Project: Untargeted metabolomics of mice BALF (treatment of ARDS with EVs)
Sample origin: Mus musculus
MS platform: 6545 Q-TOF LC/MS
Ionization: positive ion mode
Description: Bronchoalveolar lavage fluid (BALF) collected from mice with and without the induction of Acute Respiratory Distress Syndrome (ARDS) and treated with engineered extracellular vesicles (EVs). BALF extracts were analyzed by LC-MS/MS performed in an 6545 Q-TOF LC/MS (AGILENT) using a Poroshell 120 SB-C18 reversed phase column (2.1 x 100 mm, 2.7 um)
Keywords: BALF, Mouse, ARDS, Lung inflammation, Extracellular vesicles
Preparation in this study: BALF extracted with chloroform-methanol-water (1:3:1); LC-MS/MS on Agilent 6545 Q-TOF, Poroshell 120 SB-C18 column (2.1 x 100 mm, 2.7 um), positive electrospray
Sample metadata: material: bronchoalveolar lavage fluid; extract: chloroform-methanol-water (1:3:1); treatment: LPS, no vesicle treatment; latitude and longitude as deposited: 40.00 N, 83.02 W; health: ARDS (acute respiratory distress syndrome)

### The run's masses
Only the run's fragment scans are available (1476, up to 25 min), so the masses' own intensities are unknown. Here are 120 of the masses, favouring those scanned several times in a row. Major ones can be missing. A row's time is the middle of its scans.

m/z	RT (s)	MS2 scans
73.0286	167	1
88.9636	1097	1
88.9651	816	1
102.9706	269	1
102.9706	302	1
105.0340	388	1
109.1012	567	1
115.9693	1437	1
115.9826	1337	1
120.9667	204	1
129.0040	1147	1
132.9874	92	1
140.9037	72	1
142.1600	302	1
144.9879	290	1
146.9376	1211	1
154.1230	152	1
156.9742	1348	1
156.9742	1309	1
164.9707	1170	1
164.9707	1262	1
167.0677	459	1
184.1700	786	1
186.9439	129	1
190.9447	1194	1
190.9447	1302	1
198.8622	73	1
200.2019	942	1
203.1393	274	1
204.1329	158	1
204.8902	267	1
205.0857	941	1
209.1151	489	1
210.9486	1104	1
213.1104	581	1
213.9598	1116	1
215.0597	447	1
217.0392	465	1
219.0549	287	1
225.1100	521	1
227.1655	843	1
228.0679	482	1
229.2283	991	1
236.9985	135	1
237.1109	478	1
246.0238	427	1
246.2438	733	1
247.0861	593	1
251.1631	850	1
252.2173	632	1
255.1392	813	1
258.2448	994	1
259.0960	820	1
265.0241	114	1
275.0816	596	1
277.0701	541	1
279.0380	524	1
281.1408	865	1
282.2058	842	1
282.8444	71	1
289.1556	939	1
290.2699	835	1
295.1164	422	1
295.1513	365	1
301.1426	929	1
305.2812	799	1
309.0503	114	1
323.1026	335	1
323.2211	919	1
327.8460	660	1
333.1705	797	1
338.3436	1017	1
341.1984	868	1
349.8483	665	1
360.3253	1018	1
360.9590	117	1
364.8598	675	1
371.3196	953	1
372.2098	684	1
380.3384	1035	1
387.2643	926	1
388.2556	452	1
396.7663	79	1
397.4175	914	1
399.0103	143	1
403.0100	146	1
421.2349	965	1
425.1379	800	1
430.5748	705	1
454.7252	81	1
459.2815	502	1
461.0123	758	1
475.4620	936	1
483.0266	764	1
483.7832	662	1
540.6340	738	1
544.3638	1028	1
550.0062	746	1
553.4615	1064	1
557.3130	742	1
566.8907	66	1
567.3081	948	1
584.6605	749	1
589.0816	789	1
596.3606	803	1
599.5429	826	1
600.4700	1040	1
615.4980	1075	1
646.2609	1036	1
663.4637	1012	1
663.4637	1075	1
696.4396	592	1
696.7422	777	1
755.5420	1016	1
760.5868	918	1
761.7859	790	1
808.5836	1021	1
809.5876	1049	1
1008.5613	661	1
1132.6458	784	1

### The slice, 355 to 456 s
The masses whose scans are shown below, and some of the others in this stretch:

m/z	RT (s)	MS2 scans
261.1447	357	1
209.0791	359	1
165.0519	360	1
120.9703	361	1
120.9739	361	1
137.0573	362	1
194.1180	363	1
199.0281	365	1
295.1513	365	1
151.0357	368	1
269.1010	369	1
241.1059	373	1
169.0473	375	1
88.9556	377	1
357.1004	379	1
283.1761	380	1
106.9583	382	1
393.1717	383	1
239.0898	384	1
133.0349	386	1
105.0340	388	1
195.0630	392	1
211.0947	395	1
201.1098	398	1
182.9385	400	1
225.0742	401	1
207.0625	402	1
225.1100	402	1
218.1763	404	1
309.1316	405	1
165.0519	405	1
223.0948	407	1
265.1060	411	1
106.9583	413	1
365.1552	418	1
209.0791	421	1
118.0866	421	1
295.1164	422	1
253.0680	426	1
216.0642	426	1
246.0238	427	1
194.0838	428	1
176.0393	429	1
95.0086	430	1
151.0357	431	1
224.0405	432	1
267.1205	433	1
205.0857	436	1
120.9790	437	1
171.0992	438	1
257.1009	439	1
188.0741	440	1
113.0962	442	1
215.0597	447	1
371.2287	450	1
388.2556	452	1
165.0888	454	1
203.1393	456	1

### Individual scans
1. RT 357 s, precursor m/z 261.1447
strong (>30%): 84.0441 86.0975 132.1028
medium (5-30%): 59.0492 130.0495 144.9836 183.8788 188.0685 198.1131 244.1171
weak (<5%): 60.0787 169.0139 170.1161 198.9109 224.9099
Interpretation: [M+H]+ of gamma-Glutamylleucine (C11H20N2O5); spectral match. CC(C)CC(N=C(O)CCC(N)C(=O)O)C(=O)O No standard was run, so an isomer is possible.
Peak assignments: 84.0441 C4H6NO+; 86.0975 C5H12N+; 130.0495 C5H8NO3+; 132.1028 C6H14NO2+; 198.1131 C10H16NO3+ (loss of CH5NO2); 244.1171 C11H18NO5+ (loss of NH3)

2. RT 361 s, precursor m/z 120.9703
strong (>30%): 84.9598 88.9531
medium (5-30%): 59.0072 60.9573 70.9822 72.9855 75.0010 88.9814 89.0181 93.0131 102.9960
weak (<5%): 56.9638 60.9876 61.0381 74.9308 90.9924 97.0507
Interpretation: Reads as inorganic or metal-containing ion. (p = 0.80)

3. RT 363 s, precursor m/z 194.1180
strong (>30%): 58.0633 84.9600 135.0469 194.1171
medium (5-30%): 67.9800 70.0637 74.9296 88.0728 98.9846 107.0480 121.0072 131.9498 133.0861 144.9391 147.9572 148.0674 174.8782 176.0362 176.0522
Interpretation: Tentative composition C11H16NO2+. Much of the strong signal is not assigned to this ion.

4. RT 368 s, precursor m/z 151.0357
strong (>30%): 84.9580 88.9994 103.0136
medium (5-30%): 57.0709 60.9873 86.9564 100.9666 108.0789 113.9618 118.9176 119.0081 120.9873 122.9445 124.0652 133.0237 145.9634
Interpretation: Mass differences fit H2O to 133.0237, CH4O to 119.0081.

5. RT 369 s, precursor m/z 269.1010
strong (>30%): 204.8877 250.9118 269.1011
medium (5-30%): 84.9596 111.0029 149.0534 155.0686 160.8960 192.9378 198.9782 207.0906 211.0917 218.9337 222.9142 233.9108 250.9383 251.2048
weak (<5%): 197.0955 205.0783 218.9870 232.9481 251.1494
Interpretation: Tentative composition C11H18NaO6+. A better scan would help confirm this. Much of the strong signal is not assigned to this ion.

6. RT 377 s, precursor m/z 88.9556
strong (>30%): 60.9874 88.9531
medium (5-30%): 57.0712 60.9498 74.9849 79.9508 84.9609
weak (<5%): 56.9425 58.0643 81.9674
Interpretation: Reads as inorganic or metal-containing ion. (p = 0.80)

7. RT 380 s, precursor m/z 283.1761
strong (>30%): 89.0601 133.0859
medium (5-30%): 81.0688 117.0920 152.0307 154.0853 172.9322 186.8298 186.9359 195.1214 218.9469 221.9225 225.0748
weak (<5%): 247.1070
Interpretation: [M+H]+ of C12H26O7; a weak lead is Hexaethylene glycol, OCCOCCOCCOCCOCCOCCO or something close to it. (p = 0.57).
Peak assignments: 81.0688 C6H9+; 89.0601 C4H9O2+; 117.0920 C6H13O2+; 133.0859 C6H13O3+; 195.1214 C8H19O5+ (loss of C4H8O2)
Chance of each structure for C12H26O7 [M+H]+: 0.33 Hexaethylene glycol, OCCOCCOCCOCCOCCOCCO; 0.67 something else

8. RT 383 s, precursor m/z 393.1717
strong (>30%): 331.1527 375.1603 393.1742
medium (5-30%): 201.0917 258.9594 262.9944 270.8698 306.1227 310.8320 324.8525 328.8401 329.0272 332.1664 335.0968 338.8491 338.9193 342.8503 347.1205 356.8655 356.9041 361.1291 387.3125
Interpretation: Mass differences fit H2O to 375.1603. Candidate ion formulas, none certain: C16H29N2O7S+, score 0.16.

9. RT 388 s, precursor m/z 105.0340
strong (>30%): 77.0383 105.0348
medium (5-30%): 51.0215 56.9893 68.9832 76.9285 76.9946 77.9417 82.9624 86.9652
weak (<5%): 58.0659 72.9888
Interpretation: Tentative composition C7H5O+. May be an in-source fragment. (p = 0.60).
Peak assignments: 77.0383 C6H5+ (loss of CO); 105.0348 precursor

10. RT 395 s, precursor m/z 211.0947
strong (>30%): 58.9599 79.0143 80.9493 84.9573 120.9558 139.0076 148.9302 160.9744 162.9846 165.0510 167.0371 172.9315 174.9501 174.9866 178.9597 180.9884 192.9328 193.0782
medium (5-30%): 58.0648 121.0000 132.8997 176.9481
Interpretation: Mass differences fit C2H6O to 165.0510.

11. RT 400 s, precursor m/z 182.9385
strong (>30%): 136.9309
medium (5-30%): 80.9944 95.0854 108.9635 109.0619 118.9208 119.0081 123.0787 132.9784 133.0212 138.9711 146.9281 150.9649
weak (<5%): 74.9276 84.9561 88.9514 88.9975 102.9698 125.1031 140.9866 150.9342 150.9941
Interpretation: Tentative composition C5H2ClNaO2P+. A better scan would help confirm this. (p = 0.66)

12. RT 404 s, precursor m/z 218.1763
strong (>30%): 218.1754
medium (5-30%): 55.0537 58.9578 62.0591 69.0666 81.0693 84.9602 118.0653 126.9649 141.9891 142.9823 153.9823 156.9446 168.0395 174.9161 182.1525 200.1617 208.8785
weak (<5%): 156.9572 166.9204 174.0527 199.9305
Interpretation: Ion C11H24NO3+, likely [M+H]+ of C11H23NO3; structure open.

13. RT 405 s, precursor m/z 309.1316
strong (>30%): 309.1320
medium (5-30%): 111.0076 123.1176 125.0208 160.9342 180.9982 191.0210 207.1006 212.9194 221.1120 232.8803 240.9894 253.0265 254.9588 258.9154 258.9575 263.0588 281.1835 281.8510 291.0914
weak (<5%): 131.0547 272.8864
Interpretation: No confident match or formula.

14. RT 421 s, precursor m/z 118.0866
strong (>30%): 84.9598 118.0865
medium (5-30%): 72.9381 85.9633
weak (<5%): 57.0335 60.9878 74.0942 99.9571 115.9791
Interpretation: Reads as inorganic or metal-containing ion. (p = 0.80)

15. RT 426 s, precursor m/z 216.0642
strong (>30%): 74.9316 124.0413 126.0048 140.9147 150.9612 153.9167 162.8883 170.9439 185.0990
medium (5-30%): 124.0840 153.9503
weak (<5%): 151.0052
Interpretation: The ion is C10H11NNaO3+. Another ion of the same compound would help confirm this. Much of the strong signal is not assigned to this ion.

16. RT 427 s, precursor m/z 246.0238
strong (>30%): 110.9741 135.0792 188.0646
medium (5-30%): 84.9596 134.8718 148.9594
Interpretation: Tentative composition C7H13NNaO3S2+. Another ion of the same compound would help confirm this. (p = 0.78).
Peak assignments: 135.0792 C7H12NaO+

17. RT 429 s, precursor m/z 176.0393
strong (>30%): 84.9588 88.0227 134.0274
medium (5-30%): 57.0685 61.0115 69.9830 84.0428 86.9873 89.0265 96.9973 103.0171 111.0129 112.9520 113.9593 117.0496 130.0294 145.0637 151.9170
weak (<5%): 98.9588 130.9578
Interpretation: Ion C6H10NO3S+, likely [M+H]+ of C6H9NO3S; structure open. A better scan would help confirm this. (p = 0.89).
Peak assignments: 61.0115 C2H5S+; 88.0227 C3H6NS+ (loss of C3H4O3); 134.0274 C4H8NO2S+ (loss of C2H2O)
Chance of each structure for C6H9NO3S [M+H]+: 0.29 CC(=O)N1CSCC1C(=O)O; 0.05 N-Acetyl-thiaproline, CC(=O)N1CCSC1C(=O)O; 0.66 something else

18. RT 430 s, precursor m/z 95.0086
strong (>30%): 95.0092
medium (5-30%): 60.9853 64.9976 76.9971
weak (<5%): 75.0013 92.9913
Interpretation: Mass differences fit H2O to 76.9971, HF to 75.0013, CH2O to 64.9976.

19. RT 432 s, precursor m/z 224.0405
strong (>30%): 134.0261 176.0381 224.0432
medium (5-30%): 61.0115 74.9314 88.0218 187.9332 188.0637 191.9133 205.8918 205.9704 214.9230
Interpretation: Tentatively 2-acetamido-3-(methylsulfanylmethylsulfanyl)propanoic acid, CSCSCC(NC(C)=O)C(=O)O (C7H13NO3S2, [M+H]+). A better scan would help confirm this. (p = 0.61).
Peak assignments: 61.0115 C2H5S+; 88.0218 C3H6NS+; 134.0261 C4H8NO2S+ (loss of C3H6OS); 176.0381 C6H10NO3S+ (loss of CH4S); 224.0432 precursor
Chance of each structure for C7H13NO3S2 [M+H]+: 0.61 2-acetamido-3-(methylsulfanylmethylsulfanyl)propanoic acid, CSCSCC(NC(C)=O)C(=O)O; 0.39 something else

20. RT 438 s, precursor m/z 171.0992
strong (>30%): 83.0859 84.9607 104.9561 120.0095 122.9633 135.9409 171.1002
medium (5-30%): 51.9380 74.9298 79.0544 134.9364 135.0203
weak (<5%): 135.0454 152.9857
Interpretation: No annotation.

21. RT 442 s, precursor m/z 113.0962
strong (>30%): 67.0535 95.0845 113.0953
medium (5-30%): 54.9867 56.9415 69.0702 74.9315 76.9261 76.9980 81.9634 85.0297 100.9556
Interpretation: Ion C7H13O+, likely [M+H]+ of C7H12O; structure open. (p = 0.88).
Peak assignments: 67.0535 C5H7+ (loss of C2H6O); 69.0702 C5H9+ (loss of C2H4O); 95.0845 C7H11+ (loss of H2O); 113.0953 precursor
Chance of each structure for C7H12O [M+H]+: 0.32 2-methylcyclohexanone, CC1CCCCC1=O; 0.22 1-methyl-2-methylidenecyclopentan-1-ol, C=C1CCCC1(C)O; 0.04 1-ethylcyclopent-2-en-1-ol, CCC1(O)C=CCC1; 0.42 something else

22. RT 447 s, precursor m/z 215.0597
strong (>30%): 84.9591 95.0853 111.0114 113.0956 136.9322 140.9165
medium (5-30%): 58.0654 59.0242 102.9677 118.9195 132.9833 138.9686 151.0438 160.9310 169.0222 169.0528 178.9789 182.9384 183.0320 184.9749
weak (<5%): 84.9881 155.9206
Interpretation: Mass differences fit CH2O2 to 169.0528, CH2O2 + H2O to 151.0438.

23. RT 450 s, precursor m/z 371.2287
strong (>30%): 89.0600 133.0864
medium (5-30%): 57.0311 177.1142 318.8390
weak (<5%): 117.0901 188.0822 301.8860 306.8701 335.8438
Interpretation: Tentative composition C16H35O9+. Another ion of the same compound would help confirm this. (p = 0.79).
Peak assignments: 89.0600 C4H9O2+; 133.0864 C6H13O3+

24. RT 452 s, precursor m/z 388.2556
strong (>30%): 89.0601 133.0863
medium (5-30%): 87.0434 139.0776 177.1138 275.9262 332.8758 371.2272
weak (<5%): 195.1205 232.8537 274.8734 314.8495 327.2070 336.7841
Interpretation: Likely Octaethylene glycol, OCCOCCOCCOCCOCCOCCOCCOCCO (C16H34O9, [M+NH4]+). (p = 0.87). Class: Organooxygen compounds.
Peak assignments: 87.0434 C4H7O2+; 89.0601 C4H9O2+ (piece *CCOCCO); 133.0863 C6H13O3+ (piece *CCOCCOCCO); 177.1138 C8H17O4+ (piece *CCOCCOCCOCCO); 371.2272 C16H35O9+ (loss of NH3)
Chance of each structure for C16H34O9 [M+NH4]+: 0.87 Octaethylene glycol, OCCOCCOCCOCCOCCOCCOCCOCCO; 0.13 something else

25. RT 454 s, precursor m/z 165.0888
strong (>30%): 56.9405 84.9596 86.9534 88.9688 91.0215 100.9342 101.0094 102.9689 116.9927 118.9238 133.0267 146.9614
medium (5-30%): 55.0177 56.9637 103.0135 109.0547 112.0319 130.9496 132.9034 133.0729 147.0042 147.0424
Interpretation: Unknown.

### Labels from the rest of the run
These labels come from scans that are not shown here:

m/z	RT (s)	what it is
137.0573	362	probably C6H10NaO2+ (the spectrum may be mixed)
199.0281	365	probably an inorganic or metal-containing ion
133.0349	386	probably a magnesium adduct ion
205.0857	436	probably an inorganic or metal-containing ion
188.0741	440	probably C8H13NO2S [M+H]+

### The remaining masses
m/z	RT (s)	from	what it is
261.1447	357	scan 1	putatively gamma-Glutamylleucine or an isomer, C11H20N2O5 [M+H]+
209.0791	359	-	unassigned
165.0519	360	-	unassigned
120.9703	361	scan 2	probably an inorganic or metal-containing ion
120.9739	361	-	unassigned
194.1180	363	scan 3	tentatively C11H16NO2+ (the spectrum may be mixed)
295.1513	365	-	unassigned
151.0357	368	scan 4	unassigned
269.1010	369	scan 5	tentatively C11H18NaO6+ (the spectrum may be mixed)
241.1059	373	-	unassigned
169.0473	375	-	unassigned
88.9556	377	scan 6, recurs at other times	probably an inorganic or metal-containing ion (perhaps background, or a peak's tail)
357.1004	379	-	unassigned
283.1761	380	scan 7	tentatively Hexaethylene glycol or an isomer, C12H26O7 [M+H]+, usually a lab contaminant
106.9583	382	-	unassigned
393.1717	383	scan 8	unassigned
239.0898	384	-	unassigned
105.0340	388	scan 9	tentatively C7H5O+
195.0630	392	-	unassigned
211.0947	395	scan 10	unassigned
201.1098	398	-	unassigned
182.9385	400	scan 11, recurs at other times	tentatively C5H2ClNaO2P+ (perhaps background, or a peak's tail)
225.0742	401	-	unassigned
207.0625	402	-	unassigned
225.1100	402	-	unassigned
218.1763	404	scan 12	probably C11H23NO3 [M+H]+
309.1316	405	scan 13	unassigned
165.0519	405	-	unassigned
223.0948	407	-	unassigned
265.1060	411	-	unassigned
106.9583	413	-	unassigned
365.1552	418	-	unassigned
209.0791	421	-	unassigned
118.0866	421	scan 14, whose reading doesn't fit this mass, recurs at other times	unassigned (perhaps background, or a peak's tail)
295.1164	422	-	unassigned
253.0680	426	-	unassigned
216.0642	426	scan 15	probably C10H11NNaO3+ (the spectrum may be mixed)
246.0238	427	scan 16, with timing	probably [M+Na]+ of the molecule that gives 224.0405 (C7H13NO3S2)
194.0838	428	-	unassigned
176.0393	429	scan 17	probably C6H9NO3S [M+H]+
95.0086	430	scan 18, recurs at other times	unassigned (perhaps background, or a peak's tail)
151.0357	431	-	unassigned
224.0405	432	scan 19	tentatively 2-acetamido-3-(methylsulfanylmethylsulfanyl)propanoic acid, C7H13NO3S2 [M+H]+
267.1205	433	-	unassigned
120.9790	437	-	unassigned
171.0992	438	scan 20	unassigned
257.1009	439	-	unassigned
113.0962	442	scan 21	probably C7H12O [M+H]+
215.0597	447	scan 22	unassigned
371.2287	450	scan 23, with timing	probably [M+H]+ of the molecule that gives 388.2556 (likely Octaethylene glycol), usually a lab contaminant
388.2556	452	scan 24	likely Octaethylene glycol, C16H34O9 [M+NH4]+, usually a lab contaminant
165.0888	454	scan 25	unassigned
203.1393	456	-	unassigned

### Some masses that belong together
- At 432 s, 2 masses probably come from one molecule, tentatively 2-acetamido-3-(methylsulfanylmethylsulfanyl)propanoic acid (C7H13NO3S2): 224.0405 [M+H]+ and 246.0238 [M+Na]+.
- At 452 s, 2 masses probably come from one molecule, likely Octaethylene glycol (C16H34O9), usually a lab contaminant: 388.2556 [M+NH4]+ and 371.2287 [M+H]+.